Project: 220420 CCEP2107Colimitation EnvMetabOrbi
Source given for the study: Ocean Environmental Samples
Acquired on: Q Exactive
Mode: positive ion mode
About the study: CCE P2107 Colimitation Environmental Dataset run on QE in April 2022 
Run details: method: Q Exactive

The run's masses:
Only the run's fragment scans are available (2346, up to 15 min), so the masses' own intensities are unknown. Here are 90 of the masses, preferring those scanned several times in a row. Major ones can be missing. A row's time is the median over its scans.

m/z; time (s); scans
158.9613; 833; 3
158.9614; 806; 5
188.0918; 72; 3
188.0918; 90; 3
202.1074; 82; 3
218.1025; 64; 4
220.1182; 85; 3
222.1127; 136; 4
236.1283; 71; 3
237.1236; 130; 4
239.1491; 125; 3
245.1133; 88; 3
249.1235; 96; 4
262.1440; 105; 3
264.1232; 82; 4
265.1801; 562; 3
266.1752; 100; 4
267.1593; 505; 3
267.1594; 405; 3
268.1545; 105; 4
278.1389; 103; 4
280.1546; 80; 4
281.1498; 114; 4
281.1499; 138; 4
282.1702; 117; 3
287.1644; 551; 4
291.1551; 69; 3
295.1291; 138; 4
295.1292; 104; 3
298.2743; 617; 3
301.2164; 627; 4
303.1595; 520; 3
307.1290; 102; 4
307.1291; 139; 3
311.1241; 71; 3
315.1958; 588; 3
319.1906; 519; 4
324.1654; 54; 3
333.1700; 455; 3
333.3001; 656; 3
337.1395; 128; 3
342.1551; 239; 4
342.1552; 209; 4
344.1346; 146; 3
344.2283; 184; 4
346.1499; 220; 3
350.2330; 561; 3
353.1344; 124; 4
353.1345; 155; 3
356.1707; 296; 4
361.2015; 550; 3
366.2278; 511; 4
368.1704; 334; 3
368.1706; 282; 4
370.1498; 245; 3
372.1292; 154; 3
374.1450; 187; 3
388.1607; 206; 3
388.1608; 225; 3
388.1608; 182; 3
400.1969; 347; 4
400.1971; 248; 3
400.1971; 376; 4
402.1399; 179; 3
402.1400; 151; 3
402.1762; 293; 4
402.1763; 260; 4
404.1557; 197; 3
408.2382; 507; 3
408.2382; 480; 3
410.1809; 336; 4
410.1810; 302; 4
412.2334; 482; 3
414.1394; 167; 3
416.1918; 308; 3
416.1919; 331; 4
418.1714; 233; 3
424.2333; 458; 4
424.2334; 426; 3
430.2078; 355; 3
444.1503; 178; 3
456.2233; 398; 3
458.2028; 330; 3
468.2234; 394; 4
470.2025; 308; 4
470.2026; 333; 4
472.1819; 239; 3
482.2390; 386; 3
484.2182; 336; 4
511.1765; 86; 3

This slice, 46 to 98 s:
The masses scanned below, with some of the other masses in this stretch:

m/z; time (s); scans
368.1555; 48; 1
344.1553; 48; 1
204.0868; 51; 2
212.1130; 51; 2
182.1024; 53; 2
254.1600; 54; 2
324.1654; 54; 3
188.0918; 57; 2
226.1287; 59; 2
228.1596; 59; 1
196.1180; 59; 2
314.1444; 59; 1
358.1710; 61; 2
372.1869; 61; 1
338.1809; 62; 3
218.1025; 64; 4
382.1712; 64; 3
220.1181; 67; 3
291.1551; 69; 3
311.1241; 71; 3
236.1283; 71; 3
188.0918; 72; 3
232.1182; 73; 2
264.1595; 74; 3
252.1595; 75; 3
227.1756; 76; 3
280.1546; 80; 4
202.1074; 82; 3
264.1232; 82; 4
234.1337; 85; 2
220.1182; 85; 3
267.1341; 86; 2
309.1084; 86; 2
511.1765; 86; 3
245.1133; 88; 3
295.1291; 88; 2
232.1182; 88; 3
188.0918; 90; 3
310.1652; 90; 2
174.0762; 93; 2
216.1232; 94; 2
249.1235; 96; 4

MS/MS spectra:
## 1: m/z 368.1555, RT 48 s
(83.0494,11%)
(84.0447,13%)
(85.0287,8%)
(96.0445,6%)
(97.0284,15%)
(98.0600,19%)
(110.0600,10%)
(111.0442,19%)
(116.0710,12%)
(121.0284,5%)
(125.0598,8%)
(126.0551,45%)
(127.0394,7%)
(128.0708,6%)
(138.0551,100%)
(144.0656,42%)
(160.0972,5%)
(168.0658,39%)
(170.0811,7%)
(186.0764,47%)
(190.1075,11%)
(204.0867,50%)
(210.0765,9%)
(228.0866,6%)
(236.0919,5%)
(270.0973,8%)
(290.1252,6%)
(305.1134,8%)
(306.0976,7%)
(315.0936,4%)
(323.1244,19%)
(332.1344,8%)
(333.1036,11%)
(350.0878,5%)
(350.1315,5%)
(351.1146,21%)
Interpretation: Likely formula C14H25NO10 ([M+H]+, ion C14H26NO10+).
Peak formulas, by exact mass: 332.1344 C14H22NO8+ (2 H2O lost); 270.0973 C12H16NO6+; 236.0919 C12H14NO4+; 204.0867 C8H14NO5+; 190.1075 C8H16NO4+; 186.0764 C8H12NO4+; 170.0811 C8H12NO3+; 168.0658 C8H10NO3+; 160.0972 C7H14NO3+; 144.0656 C6H10NO3+; 138.0551 C7H8NO2+; 128.0708 C6H10NO2+; 127.0394 C6H7O3+; 126.0551 C6H8NO2+; 125.0598 C7H9O2+; 121.0284 C7H5O2+; 116.0710 C5H10NO2+; 111.0442 C6H7O2+; 110.0600 C6H8NO+; 98.0600 C5H8NO+; 97.0284 C5H5O2+; 96.0445 C5H6NO+; 85.0287 C4H5O2+; 84.0447 C4H6NO+; 83.0494 C5H7O+

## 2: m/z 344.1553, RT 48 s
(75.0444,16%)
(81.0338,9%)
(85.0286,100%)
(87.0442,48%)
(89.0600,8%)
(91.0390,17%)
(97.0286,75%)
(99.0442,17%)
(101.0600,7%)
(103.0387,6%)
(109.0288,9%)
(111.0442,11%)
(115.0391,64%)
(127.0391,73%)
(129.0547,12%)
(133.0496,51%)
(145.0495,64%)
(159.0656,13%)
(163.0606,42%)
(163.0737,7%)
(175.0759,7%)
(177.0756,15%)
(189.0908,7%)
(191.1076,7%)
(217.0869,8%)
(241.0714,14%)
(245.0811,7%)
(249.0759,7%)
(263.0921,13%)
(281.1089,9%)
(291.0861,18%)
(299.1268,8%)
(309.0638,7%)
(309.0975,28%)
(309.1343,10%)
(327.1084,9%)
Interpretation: Likely formula C12H22O10 ([M+NH4]+, ion C12H26NO10+). Likely class: Organooxygen compounds.
Peak formulas, by exact mass: 241.0714 C11H13O6+; 177.0756 C7H13O5+; 175.0759 C11H11O2+; 163.0606 C6H11O5+; 159.0656 C7H11O4+; 145.0495 C6H9O4+; 133.0496 C5H9O4+; 129.0547 C6H9O3+; 127.0391 C6H7O3+; 115.0391 C5H7O3+; 111.0442 C6H7O2+; 109.0288 C6H5O2+; 103.0387 C4H7O3+; 101.0600 C5H9O2+; 99.0442 C5H7O2+; 97.0286 C5H5O2+; 91.0390 C3H7O3+; 89.0600 C4H9O2+; 87.0442 C4H7O2+; 85.0286 C4H5O2+; 81.0338 C5H5O+; 75.0444 C3H7O2+

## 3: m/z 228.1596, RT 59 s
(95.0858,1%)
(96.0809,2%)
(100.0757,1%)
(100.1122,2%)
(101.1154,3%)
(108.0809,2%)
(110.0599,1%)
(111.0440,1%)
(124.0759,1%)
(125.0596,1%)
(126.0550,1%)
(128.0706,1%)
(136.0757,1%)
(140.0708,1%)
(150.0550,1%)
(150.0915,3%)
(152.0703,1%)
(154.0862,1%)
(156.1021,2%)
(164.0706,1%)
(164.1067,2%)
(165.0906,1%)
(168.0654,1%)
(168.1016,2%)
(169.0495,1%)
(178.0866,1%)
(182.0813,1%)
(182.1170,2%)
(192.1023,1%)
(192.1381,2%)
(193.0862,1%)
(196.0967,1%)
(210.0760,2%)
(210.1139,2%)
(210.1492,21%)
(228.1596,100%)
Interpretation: The ion is C12H22NO3+.
Peak formulas, by exact mass: 228.1596 C12H22NO3+ precursor; 210.1492 C12H20NO2+ (H2O lost); 192.1381 C12H18NO+ (2 H2O lost); 182.1170 C10H16NO2+ (C2H6O lost); 168.1016 C9H14NO2+ (C3H8O lost); 164.1067 C10H14NO+; 156.1021 C8H14NO2+ (C4H8O lost); 154.0862 C8H12NO2+ (C4H10O lost); 150.0915 C9H12NO+; 124.0759 C7H10NO+; 108.0809 C7H10N+; 100.1122 C6H14N+; 96.0809 C6H10N+

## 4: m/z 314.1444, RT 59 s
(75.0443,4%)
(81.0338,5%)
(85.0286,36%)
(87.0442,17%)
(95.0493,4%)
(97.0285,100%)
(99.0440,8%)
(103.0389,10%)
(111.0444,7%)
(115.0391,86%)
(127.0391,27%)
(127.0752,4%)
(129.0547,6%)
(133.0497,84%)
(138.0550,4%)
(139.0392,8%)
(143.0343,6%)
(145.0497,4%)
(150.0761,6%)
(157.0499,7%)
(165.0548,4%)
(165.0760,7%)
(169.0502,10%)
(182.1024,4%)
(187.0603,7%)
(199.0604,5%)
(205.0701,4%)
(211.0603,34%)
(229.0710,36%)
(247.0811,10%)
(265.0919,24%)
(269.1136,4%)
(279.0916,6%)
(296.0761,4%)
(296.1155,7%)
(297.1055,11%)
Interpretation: Likely formula C11H20O9 ([M+NH4]+, ion C11H24NO9+). Likely class: Organooxygen compounds.
Peak formulas, by exact mass: 265.0919 C10H17O8+; 247.0811 C10H15O7+; 229.0710 C10H13O6+; 211.0603 C10H11O5+; 205.0701 C8H13O6+; 199.0604 C9H11O5+; 187.0603 C8H11O5+; 182.1024 C6H16NO5+; 169.0502 C8H9O4+; 165.0760 C6H13O5+; 157.0499 C7H9O4+; 150.0761 C5H12NO4+; 143.0343 C6H7O4+; 139.0392 C7H7O3+; 133.0497 C5H9O4+; 129.0547 C6H9O3+; 127.0752 C7H11O2+; 127.0391 C6H7O3+; 115.0391 C5H7O3+; 111.0444 C6H7O2+; 103.0389 C4H7O3+; 99.0440 C5H7O2+; 97.0285 C5H5O2+; 95.0493 C6H7O+; 87.0442 C4H7O2+; 85.0286 C4H5O2+; 81.0338 C5H5O+

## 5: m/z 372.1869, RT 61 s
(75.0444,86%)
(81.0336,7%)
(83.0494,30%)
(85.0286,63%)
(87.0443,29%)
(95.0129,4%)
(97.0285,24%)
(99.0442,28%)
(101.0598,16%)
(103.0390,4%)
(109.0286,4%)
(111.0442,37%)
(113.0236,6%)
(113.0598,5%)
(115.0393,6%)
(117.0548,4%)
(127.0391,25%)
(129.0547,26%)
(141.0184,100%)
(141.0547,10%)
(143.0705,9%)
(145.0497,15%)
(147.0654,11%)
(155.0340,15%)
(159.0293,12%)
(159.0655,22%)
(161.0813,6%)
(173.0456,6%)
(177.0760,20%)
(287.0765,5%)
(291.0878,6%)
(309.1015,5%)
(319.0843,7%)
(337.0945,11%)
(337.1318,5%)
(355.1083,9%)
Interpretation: Likely formula C14H26O10 ([M+NH4]+, ion C14H30NO10+). Likely class: Organooxygen compounds.
Peak formulas, by exact mass: 177.0760 C7H13O5+; 173.0456 C7H9O5+; 161.0813 C7H13O4+; 159.0655 C7H11O4+; 159.0293 C6H7O5+; 155.0340 C7H7O4+; 147.0654 C6H11O4+; 145.0497 C6H9O4+; 143.0705 C7H11O3+; 141.0547 C7H9O3+; 141.0184 C6H5O4+; 129.0547 C6H9O3+; 127.0391 C6H7O3+; 117.0548 C5H9O3+; 115.0393 C5H7O3+; 113.0598 C6H9O2+; 113.0236 C5H5O3+; 111.0442 C6H7O2+; 109.0286 C6H5O2+; 103.0390 C4H7O3+; 101.0598 C5H9O2+; 99.0442 C5H7O2+; 97.0285 C5H5O2+; 95.0129 C5H3O2+; 87.0443 C4H7O2+; 85.0286 C4H5O2+; 83.0494 C5H7O+; 81.0336 C5H5O+; 75.0444 C3H7O2+

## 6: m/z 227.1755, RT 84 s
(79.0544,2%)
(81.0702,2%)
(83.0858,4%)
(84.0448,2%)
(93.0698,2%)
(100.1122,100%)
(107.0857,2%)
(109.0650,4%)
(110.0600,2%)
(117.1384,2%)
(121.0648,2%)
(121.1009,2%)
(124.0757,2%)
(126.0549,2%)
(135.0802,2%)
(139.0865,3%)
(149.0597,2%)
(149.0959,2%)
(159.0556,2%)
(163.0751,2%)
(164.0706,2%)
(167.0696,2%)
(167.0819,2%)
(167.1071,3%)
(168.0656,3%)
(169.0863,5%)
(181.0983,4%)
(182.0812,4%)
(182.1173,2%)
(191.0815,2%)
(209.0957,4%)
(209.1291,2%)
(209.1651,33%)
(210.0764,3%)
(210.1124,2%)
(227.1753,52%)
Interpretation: The ion is C12H23N2O2+.
Peak formulas, by exact mass: 227.1753 C12H23N2O2+ precursor; 209.1651 C12H21N2O+ (H2O lost); 109.0650 C7H9O+; 100.1122 C6H14N+; 83.0858 C6H11+

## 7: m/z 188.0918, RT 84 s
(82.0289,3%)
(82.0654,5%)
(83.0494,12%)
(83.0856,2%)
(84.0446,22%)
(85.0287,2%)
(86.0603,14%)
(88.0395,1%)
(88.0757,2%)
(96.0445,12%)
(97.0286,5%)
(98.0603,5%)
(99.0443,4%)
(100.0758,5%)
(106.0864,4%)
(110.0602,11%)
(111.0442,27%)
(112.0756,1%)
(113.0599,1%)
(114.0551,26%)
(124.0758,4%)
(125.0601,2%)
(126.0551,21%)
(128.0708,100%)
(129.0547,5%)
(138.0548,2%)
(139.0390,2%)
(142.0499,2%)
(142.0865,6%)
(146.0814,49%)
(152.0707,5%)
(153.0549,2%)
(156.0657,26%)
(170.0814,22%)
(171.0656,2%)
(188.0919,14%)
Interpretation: The ion is C8H14NO4+. Likely class: Organooxygen compounds. May be an in-source fragment.
Peak formulas, by exact mass: 188.0919 C8H14NO4+ precursor; 170.0814 C8H12NO3+ (H2O lost); 156.0657 C7H10NO3+ (CH4O lost); 152.0707 C8H10NO2+ (2 H2O lost); 146.0814 C6H12NO3+ (C2H2O lost); 142.0865 C7H12NO2+ (CH2O2 lost); 129.0547 C6H9O3+ (C2H5NO lost); 128.0708 C6H10NO2+ (C2H4O2 lost); 126.0551 C6H8NO2+ (C2H6O2 lost); 114.0551 C5H8NO2+ (C3H6O2 lost); 111.0442 C6H7O2+ (C2H7NO2 lost); 110.0602 C6H8NO+ (C2H6O3 lost); 100.0758 C5H10NO+ (C3H4O3 lost); 98.0603 C5H8NO+ (C3H6O3 lost); 97.0286 C5H5O2+ (C3H9NO2 lost); 96.0445 C5H6NO+ (C3H8O3 lost); 86.0603 C4H8NO+; 84.0446 C4H6NO+; 83.0494 C5H7O+; 82.0654 C5H8N+

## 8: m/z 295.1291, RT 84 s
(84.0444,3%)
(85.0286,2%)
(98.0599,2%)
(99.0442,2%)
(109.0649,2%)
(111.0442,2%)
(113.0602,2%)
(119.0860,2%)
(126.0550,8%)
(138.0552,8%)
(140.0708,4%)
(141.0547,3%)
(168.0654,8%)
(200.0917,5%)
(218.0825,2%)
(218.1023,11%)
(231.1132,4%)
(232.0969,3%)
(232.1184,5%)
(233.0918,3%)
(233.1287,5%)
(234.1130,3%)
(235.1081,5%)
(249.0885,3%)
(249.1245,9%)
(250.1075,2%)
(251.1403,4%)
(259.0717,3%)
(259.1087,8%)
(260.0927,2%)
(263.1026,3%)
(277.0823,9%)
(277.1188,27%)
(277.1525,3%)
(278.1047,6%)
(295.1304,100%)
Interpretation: The ion is C14H19N2O5+.
Peak formulas, by exact mass: 295.1304 C14H19N2O5+ precursor; 277.1188 C14H17N2O4+ (H2O lost); 263.1026 C13H15N2O4+ (CH4O lost); 260.0927 C14H14NO4+ (H2O + NH3 lost); 259.1087 C14H15N2O3+ (2 H2O lost); 251.1403 C13H19N2O3+ (CO2 lost); 250.1075 C13H16NO4+ (CH3NO lost); 249.1245 C13H17N2O3+ (CH2O2 lost); 235.1081 C12H15N2O3+ (C2H4O2 lost); 234.1130 C13H16NO3+ (CH3NO2 lost); 233.1287 C13H17N2O2+ (CH2O3 lost); 233.0918 C12H13N2O3+ (C2H6O2 lost); 232.0969 C13H14NO3+ (CH5NO2 lost); 231.1132 C13H15N2O2+ (CH2O2 + H2O lost); 218.1023 C9H16NO5+ (C5H3N lost); 200.0917 C9H14NO4+ (C5H5NO lost); 168.0654 C8H10NO3+; 141.0547 C7H9O3+; 140.0708 C7H10NO2+; 138.0552 C7H8NO2+; 126.0550 C6H8NO2+; 119.0860 C9H11+; 113.0602 C6H9O2+; 111.0442 C6H7O2+; 109.0649 C7H9O+; 99.0442 C5H7O2+; 98.0599 C5H8NO+; 85.0286 C4H5O2+; 84.0444 C4H6NO+

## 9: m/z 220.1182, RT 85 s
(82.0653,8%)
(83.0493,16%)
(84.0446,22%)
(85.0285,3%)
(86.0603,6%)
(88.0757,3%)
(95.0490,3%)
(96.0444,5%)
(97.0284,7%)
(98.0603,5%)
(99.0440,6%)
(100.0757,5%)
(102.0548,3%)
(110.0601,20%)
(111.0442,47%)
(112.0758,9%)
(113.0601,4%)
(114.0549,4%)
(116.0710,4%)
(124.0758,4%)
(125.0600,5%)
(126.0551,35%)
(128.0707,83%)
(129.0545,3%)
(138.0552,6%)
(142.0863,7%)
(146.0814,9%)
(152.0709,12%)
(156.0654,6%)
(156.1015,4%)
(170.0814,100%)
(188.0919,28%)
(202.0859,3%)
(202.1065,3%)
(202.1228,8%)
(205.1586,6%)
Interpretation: Likely formula C9H17NO5 ([M+H]+, ion C9H18NO5+). Likely class: Organooxygen compounds.
Peak formulas, by exact mass: 188.0919 C8H14NO4+ (CH4O lost); 170.0814 C8H12NO3+; 156.0654 C7H10NO3+; 152.0709 C8H10NO2+; 146.0814 C6H12NO3+ (C3H6O2 lost); 142.0863 C7H12NO2+ (C2H6O3 lost); 138.0552 C7H8NO2+; 128.0707 C6H10NO2+ (C3H8O3 lost); 126.0551 C6H8NO2+; 125.0600 C7H9O2+; 113.0601 C6H9O2+; 112.0758 C6H10NO+; 111.0442 C6H7O2+; 110.0601 C6H8NO+; 100.0757 C5H10NO+; 99.0440 C5H7O2+; 98.0603 C5H8NO+; 97.0284 C5H5O2+; 96.0444 C5H6NO+; 86.0603 C4H8NO+; 84.0446 C4H6NO+; 83.0493 C5H7O+; 82.0653 C5H8N+

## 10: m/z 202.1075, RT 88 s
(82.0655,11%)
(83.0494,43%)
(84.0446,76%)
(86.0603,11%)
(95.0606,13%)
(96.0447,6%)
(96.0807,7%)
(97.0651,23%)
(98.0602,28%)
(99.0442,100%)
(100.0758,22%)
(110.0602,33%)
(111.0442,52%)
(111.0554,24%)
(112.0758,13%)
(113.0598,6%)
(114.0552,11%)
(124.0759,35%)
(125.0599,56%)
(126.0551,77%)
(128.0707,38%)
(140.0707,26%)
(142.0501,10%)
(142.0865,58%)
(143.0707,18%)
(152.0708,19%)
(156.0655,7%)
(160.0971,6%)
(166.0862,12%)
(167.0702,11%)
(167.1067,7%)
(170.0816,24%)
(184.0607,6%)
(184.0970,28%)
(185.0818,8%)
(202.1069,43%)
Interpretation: Appears at about the same time as scan 9, and the two masses fit one molecule, C9H17NO5, as [M+H]+ there and [M+H-H2O]+ here. The ion is then C9H16NO4+.
Peak formulas, by exact mass: 202.1069 C9H16NO4+ precursor; 185.0818 C9H13O4+ (NH3 lost); 184.0970 C9H14NO3+ (H2O lost); 170.0816 C8H12NO3+ (CH4O lost); 167.0702 C9H11O3+ (H2O + NH3 lost); 166.0862 C9H12NO2+ (2 H2O lost); 160.0971 C7H14NO3+ (C2H2O lost); 156.0655 C7H10NO3+ (C2H6O lost); 152.0708 C8H10NO2+; 143.0707 C7H11O3+ (C2H5NO lost); 142.0865 C7H12NO2+ (C2H4O2 lost); 142.0501 C6H8NO3+ (C3H8O lost); 140.0707 C7H10NO2+ (C2H6O2 lost); 128.0707 C6H10NO2+ (C3H6O2 lost); 126.0551 C6H8NO2+ (C3H8O2 lost); 125.0599 C7H9O2+ (C2H7NO2 lost); 124.0759 C7H10NO+ (C2H6O3 lost); 114.0552 C5H8NO2+ (C4H8O2 lost); 112.0758 C6H10NO+ (C3H6O3 lost); 111.0442 C6H7O2+ (C3H9NO2 lost); 110.0602 C6H8NO+ (C3H8O3 lost); 100.0758 C5H10NO+; 99.0442 C5H7O2+; 98.0602 C5H8NO+; 97.0651 C6H9O+; 96.0807 C6H10N+; 96.0447 C5H6NO+; 86.0603 C4H8NO+; 84.0446 C4H6NO+; 83.0494 C5H7O+; 82.0655 C5H8N+

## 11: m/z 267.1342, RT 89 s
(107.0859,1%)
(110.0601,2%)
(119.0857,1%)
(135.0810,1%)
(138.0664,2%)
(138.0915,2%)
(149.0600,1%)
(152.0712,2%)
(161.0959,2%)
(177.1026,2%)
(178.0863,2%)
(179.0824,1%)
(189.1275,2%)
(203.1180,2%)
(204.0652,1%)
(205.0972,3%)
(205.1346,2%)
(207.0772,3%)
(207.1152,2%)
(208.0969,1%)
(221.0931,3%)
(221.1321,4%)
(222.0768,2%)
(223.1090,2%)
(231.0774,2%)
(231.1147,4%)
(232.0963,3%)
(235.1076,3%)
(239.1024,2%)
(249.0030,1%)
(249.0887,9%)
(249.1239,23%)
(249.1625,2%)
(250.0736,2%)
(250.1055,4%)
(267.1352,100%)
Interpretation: The ion is C13H19N2O4+.
Peak formulas, by exact mass: 267.1352 C13H19N2O4+ precursor; 249.1239 C13H17N2O3+ (H2O lost); 239.1024 C11H15N2O4+ (C2H4 lost); 235.1076 C12H15N2O3+ (CH4O lost); 232.0963 C13H14NO3+ (H2O + NH3 lost); 223.1090 C11H15N2O3+ (C2H4O lost); 222.0768 C11H12NO4+ (C2H7N lost); 221.0931 C11H13N2O3+ (C2H6O lost); 208.0969 C11H14NO3+ (C2H5NO lost); 207.0772 C10H11N2O3+ (C3H8O lost); 205.1346 C12H17N2O+ (CH2O3 lost); 205.0972 C11H13N2O2+ (C2H6O2 lost); 204.0652 C11H10NO3+; 203.1180 C12H15N2O+ (CH2O2 + H2O lost); 179.0824 C9H11N2O2+ (C4H8O2 lost); 178.0863 C10H12NO2+ (C3H7NO2 lost); 177.1026 C10H13N2O+ (C3H6O3 lost); 161.0959 C11H13O+; 152.0712 C8H10NO2+; 149.0600 C9H9O2+; 138.0915 C8H12NO+; 119.0857 C9H11+; 110.0601 C6H8NO+; 107.0859 C8H11+

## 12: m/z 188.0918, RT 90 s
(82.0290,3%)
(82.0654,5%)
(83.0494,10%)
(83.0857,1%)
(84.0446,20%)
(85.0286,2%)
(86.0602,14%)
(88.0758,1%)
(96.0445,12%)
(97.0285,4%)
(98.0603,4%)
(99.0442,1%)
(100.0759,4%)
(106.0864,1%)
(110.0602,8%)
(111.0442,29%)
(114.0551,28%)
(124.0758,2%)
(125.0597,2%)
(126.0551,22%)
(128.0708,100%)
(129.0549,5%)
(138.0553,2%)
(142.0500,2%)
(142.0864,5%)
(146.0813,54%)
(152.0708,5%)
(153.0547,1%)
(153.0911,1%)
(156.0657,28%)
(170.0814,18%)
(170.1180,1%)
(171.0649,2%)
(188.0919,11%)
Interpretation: The ion is C8H14NO4+. May be an in-source fragment.
Peak formulas, by exact mass: 188.0919 C8H14NO4+ precursor; 170.0814 C8H12NO3+ (H2O lost); 156.0657 C7H10NO3+ (CH4O lost); 152.0708 C8H10NO2+ (2 H2O lost); 146.0813 C6H12NO3+ (C2H2O lost); 142.0864 C7H12NO2+ (CH2O2 lost); 129.0549 C6H9O3+ (C2H5NO lost); 128.0708 C6H10NO2+ (C2H4O2 lost); 126.0551 C6H8NO2+ (C2H6O2 lost); 114.0551 C5H8NO2+ (C3H6O2 lost); 111.0442 C6H7O2+ (C2H7NO2 lost); 110.0602 C6H8NO+ (C2H6O3 lost); 100.0759 C5H10NO+ (C3H4O3 lost); 98.0603 C5H8NO+ (C3H6O3 lost); 96.0445 C5H6NO+ (C3H8O3 lost); 86.0602 C4H8NO+; 84.0446 C4H6NO+; 83.0494 C5H7O+; 82.0654 C5H8N+

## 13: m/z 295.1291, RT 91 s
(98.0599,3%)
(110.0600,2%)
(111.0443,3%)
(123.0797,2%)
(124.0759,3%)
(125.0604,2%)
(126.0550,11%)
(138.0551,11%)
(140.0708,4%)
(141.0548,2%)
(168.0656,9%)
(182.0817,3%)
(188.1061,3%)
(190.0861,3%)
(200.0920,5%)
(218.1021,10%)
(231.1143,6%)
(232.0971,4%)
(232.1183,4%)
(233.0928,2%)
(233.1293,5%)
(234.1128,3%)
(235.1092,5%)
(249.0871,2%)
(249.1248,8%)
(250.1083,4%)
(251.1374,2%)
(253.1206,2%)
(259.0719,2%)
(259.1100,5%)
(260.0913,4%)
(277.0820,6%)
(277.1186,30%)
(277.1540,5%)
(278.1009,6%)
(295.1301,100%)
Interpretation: The ion is C14H19N2O5+.
Peak formulas, by exact mass: 295.1301 C14H19N2O5+ precursor; 277.1186 C14H17N2O4+ (H2O lost); 260.0913 C14H14NO4+ (H2O + NH3 lost); 250.1083 C13H16NO4+ (CH3NO lost); 249.0871 C12H13N2O4+ (C2H6O lost); 234.1128 C13H16NO3+ (CH3NO2 lost); 233.1293 C13H17N2O2+ (CH2O3 lost); 233.0928 C12H13N2O3+ (C2H6O2 lost); 232.0971 C13H14NO3+ (CH5NO2 lost); 218.1021 C9H16NO5+ (C5H3N lost); 200.0920 C9H14NO4+ (C5H5NO lost); 190.0861 C11H12NO2+; 182.0817 C9H12NO3+; 168.0656 C8H10NO3+; 141.0548 C7H9O3+; 140.0708 C7H10NO2+; 138.0551 C7H8NO2+; 126.0550 C6H8NO2+; 125.0604 C7H9O2+; 124.0759 C7H10NO+; 123.0797 C8H11O+; 111.0443 C6H7O2+; 110.0600 C6H8NO+; 98.0599 C5H8NO+

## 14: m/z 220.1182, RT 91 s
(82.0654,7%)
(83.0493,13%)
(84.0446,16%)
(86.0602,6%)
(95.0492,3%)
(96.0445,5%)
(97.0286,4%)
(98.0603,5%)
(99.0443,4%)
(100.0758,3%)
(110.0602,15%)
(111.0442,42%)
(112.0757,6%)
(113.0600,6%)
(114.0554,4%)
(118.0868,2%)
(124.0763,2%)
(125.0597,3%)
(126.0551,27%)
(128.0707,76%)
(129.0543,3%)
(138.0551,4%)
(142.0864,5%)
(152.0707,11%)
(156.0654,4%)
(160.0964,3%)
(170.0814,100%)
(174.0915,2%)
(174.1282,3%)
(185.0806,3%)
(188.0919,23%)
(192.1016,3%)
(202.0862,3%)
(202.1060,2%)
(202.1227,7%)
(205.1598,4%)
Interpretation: The ion is C9H18NO5+. Likely class: Organooxygen compounds.
Peak formulas, by exact mass: 188.0919 C8H14NO4+ (CH4O lost); 170.0814 C8H12NO3+; 156.0654 C7H10NO3+; 152.0707 C8H10NO2+; 142.0864 C7H12NO2+ (C2H6O3 lost); 138.0551 C7H8NO2+; 128.0707 C6H10NO2+ (C3H8O3 lost); 126.0551 C6H8NO2+; 114.0554 C5H8NO2+; 113.0600 C6H9O2+; 112.0757 C6H10NO+; 111.0442 C6H7O2+; 110.0602 C6H8NO+; 99.0443 C5H7O2+; 98.0603 C5H8NO+; 97.0286 C5H5O2+; 96.0445 C5H6NO+; 86.0602 C4H8NO+; 84.0446 C4H6NO+; 83.0493 C5H7O+; 82.0654 C5H8N+

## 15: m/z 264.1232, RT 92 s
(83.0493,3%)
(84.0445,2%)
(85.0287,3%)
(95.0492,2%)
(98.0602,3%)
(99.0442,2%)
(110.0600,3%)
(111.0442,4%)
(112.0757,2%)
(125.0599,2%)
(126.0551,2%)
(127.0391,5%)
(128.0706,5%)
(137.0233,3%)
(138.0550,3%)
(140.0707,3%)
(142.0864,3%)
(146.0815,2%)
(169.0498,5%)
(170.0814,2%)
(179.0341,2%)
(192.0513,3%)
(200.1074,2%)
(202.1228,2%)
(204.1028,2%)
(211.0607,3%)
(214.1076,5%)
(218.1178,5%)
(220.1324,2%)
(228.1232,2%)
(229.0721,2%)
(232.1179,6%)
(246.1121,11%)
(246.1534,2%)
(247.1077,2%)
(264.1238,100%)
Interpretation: The ion is C14H18NO4+.
Peak formulas, by exact mass: 264.1238 C14H18NO4+ precursor; 246.1121 C14H16NO3+ (H2O lost); 218.1178 C13H16NO2+ (CH2O2 lost); 214.1076 C10H16NO4+ (C4H2 lost); 204.1028 C12H14NO2+ (C2H4O2 lost); 202.1228 C13H16NO+ (CH2O3 lost); 200.1074 C13H14NO+ (CH2O2 + H2O lost); 179.0341 C9H7O4+ (C5H11N lost); 170.0814 C8H12NO3+ (C6H6O lost); 169.0498 C8H9O4+ (C6H9N lost); 146.0815 C6H12NO3+; 142.0864 C7H12NO2+; 140.0707 C7H10NO2+; 138.0550 C7H8NO2+; 137.0233 C7H5O3+; 128.0706 C6H10NO2+; 127.0391 C6H7O3+; 126.0551 C6H8NO2+; 125.0599 C7H9O2+; 112.0757 C6H10NO+; 111.0442 C6H7O2+; 110.0600 C6H8NO+; 99.0442 C5H7O2+; 98.0602 C5H8NO+; 95.0492 C6H7O+; 85.0287 C4H5O2+; 84.0445 C4H6NO+; 83.0493 C5H7O+

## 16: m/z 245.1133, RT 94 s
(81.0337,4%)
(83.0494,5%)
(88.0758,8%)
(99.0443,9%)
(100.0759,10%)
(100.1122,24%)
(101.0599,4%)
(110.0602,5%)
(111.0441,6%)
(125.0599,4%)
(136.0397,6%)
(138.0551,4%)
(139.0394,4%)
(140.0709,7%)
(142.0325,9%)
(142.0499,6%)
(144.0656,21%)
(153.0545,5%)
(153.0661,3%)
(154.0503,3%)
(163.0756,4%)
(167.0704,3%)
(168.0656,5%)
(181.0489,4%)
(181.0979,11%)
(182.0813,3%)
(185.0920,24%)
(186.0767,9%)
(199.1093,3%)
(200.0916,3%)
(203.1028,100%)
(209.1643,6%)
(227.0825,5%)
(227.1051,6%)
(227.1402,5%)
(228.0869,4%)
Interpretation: The ion is C10H17N2O5+. Likely class: Carboxylic acids and derivatives.
Peak formulas, by exact mass: 228.0869 C10H14NO5+ (NH3 lost); 203.1028 C8H15N2O4+ (C2H2O lost); 186.0767 C8H12NO4+ (C2H5NO lost); 185.0920 C8H13N2O3+ (C2H4O2 lost); 181.0979 C9H13N2O2+ (CH2O2 + H2O lost); 168.0656 C8H10NO3+ (C2H7NO2 lost); 153.0545 C8H9O3+ (C2H8N2O2 lost); 144.0656 C6H10NO3+; 142.0499 C6H8NO3+; 140.0709 C7H10NO2+; 138.0551 C7H8NO2+; 136.0397 C7H6NO2+; 111.0441 C6H7O2+; 110.0602 C6H8NO+; 100.1122 C6H14N+; 100.0759 C5H10NO+; 99.0443 C5H7O2+; 88.0758 C4H10NO+; 83.0494 C5H7O+; 81.0337 C5H5O+

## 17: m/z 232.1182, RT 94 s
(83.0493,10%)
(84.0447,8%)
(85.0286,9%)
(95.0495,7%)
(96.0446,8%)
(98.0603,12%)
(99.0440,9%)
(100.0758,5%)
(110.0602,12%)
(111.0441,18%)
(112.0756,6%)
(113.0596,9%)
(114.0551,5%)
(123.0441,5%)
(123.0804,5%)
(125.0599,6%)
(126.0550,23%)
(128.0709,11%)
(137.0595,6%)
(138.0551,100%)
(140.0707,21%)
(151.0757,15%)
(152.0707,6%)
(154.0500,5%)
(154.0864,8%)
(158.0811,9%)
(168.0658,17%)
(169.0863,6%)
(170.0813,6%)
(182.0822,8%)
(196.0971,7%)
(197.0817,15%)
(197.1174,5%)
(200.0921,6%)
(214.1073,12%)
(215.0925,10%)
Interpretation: The ion is C10H18NO5+.
Peak formulas, by exact mass: 215.0925 C10H15O5+ (NH3 lost); 214.1073 C10H16NO4+ (H2O lost); 200.0921 C9H14NO4+ (CH4O lost); 197.0817 C10H13O4+ (H2O + NH3 lost); 196.0971 C10H14NO3+ (2 H2O lost); 182.0822 C9H12NO3+; 170.0813 C8H12NO3+ (C2H6O2 lost); 169.0863 C9H13O3+ (CH5NO2 lost); 168.0658 C8H10NO3+; 158.0811 C7H12NO3+ (C3H6O2 lost); 154.0864 C8H12NO2+ (C2H6O3 lost); 154.0500 C7H8NO3+; 152.0707 C8H10NO2+; 151.0757 C9H11O2+; 140.0707 C7H10NO2+ (C3H8O3 lost); 138.0551 C7H8NO2+; 137.0595 C8H9O2+; 128.0709 C6H10NO2+; 126.0550 C6H8NO2+; 125.0599 C7H9O2+; 123.0804 C8H11O+; 123.0441 C7H7O2+; 114.0551 C5H8NO2+; 113.0596 C6H9O2+; 112.0756 C6H10NO+; 111.0441 C6H7O2+; 110.0602 C6H8NO+; 100.0758 C5H10NO+; 99.0440 C5H7O2+; 98.0603 C5H8NO+; 96.0446 C5H6NO+; 95.0495 C6H7O+; 85.0286 C4H5O2+; 84.0447 C4H6NO+; 83.0493 C5H7O+

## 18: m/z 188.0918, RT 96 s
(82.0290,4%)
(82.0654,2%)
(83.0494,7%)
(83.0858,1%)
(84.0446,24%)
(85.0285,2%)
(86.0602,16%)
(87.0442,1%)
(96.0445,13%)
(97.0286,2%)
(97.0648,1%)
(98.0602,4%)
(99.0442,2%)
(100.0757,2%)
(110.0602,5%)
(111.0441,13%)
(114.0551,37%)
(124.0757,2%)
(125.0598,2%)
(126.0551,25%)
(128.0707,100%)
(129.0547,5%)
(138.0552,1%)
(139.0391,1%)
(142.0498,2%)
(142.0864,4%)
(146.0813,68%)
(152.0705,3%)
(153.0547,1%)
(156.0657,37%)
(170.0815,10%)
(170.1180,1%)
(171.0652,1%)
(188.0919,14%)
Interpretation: The ion is C8H14NO4+. Likely class: Organooxygen compounds.
Peak formulas, by exact mass: 188.0919 C8H14NO4+ precursor; 170.0815 C8H12NO3+ (H2O lost); 156.0657 C7H10NO3+ (CH4O lost); 146.0813 C6H12NO3+ (C2H2O lost); 142.0864 C7H12NO2+ (CH2O2 lost); 129.0547 C6H9O3+ (C2H5NO lost); 128.0707 C6H10NO2+ (C2H4O2 lost); 126.0551 C6H8NO2+ (C2H6O2 lost); 114.0551 C5H8NO2+ (C3H6O2 lost); 111.0441 C6H7O2+ (C2H7NO2 lost); 110.0602 C6H8NO+ (C2H6O3 lost); 98.0602 C5H8NO+ (C3H6O3 lost); 96.0445 C5H6NO+ (C3H8O3 lost); 86.0602 C4H8NO+; 84.0446 C4H6NO+; 83.0494 C5H7O+

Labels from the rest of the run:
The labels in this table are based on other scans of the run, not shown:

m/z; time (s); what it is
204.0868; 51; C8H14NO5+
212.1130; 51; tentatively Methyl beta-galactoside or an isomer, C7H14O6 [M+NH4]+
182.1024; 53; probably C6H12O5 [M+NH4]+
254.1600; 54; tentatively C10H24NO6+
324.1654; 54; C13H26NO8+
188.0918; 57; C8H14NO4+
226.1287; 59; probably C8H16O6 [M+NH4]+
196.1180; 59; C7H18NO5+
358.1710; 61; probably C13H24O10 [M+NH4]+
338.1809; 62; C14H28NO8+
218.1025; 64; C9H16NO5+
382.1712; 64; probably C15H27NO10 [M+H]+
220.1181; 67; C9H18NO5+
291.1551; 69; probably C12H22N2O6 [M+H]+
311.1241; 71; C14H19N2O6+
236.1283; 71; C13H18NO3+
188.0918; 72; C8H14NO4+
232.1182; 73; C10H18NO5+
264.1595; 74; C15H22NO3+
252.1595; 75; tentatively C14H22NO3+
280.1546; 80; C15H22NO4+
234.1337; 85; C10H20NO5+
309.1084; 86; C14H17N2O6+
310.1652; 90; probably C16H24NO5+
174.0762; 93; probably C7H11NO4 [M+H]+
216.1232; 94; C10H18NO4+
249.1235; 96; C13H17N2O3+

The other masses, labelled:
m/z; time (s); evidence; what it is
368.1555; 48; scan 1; probably C14H25NO10 [M+H]+
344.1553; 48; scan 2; probably C12H22O10 [M+NH4]+
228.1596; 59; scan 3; C12H22NO3+
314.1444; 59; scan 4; probably C11H20O9 [M+NH4]+
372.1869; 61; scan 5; probably C14H26O10 [M+NH4]+
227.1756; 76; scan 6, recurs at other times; C12H23N2O2+ (perhaps background, or a peak's tail)
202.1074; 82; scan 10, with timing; probably [M+H-H2O]+ of the molecule that gives 220.1182 (C9H17NO5)
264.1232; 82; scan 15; C14H18NO4+
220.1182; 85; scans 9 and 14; probably C9H17NO5 [M+H]+
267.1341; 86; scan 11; C13H19N2O4+
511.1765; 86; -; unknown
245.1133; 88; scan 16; C10H17N2O5+
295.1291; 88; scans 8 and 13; C14H19N2O5+
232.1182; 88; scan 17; C10H18NO5+
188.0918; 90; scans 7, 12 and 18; C8H14NO4+

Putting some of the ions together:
- At 85 s, 2 masses probably come from one molecule, C9H17NO5: 220.1182 [M+H]+ and 202.1074 [M+H-H2O]+.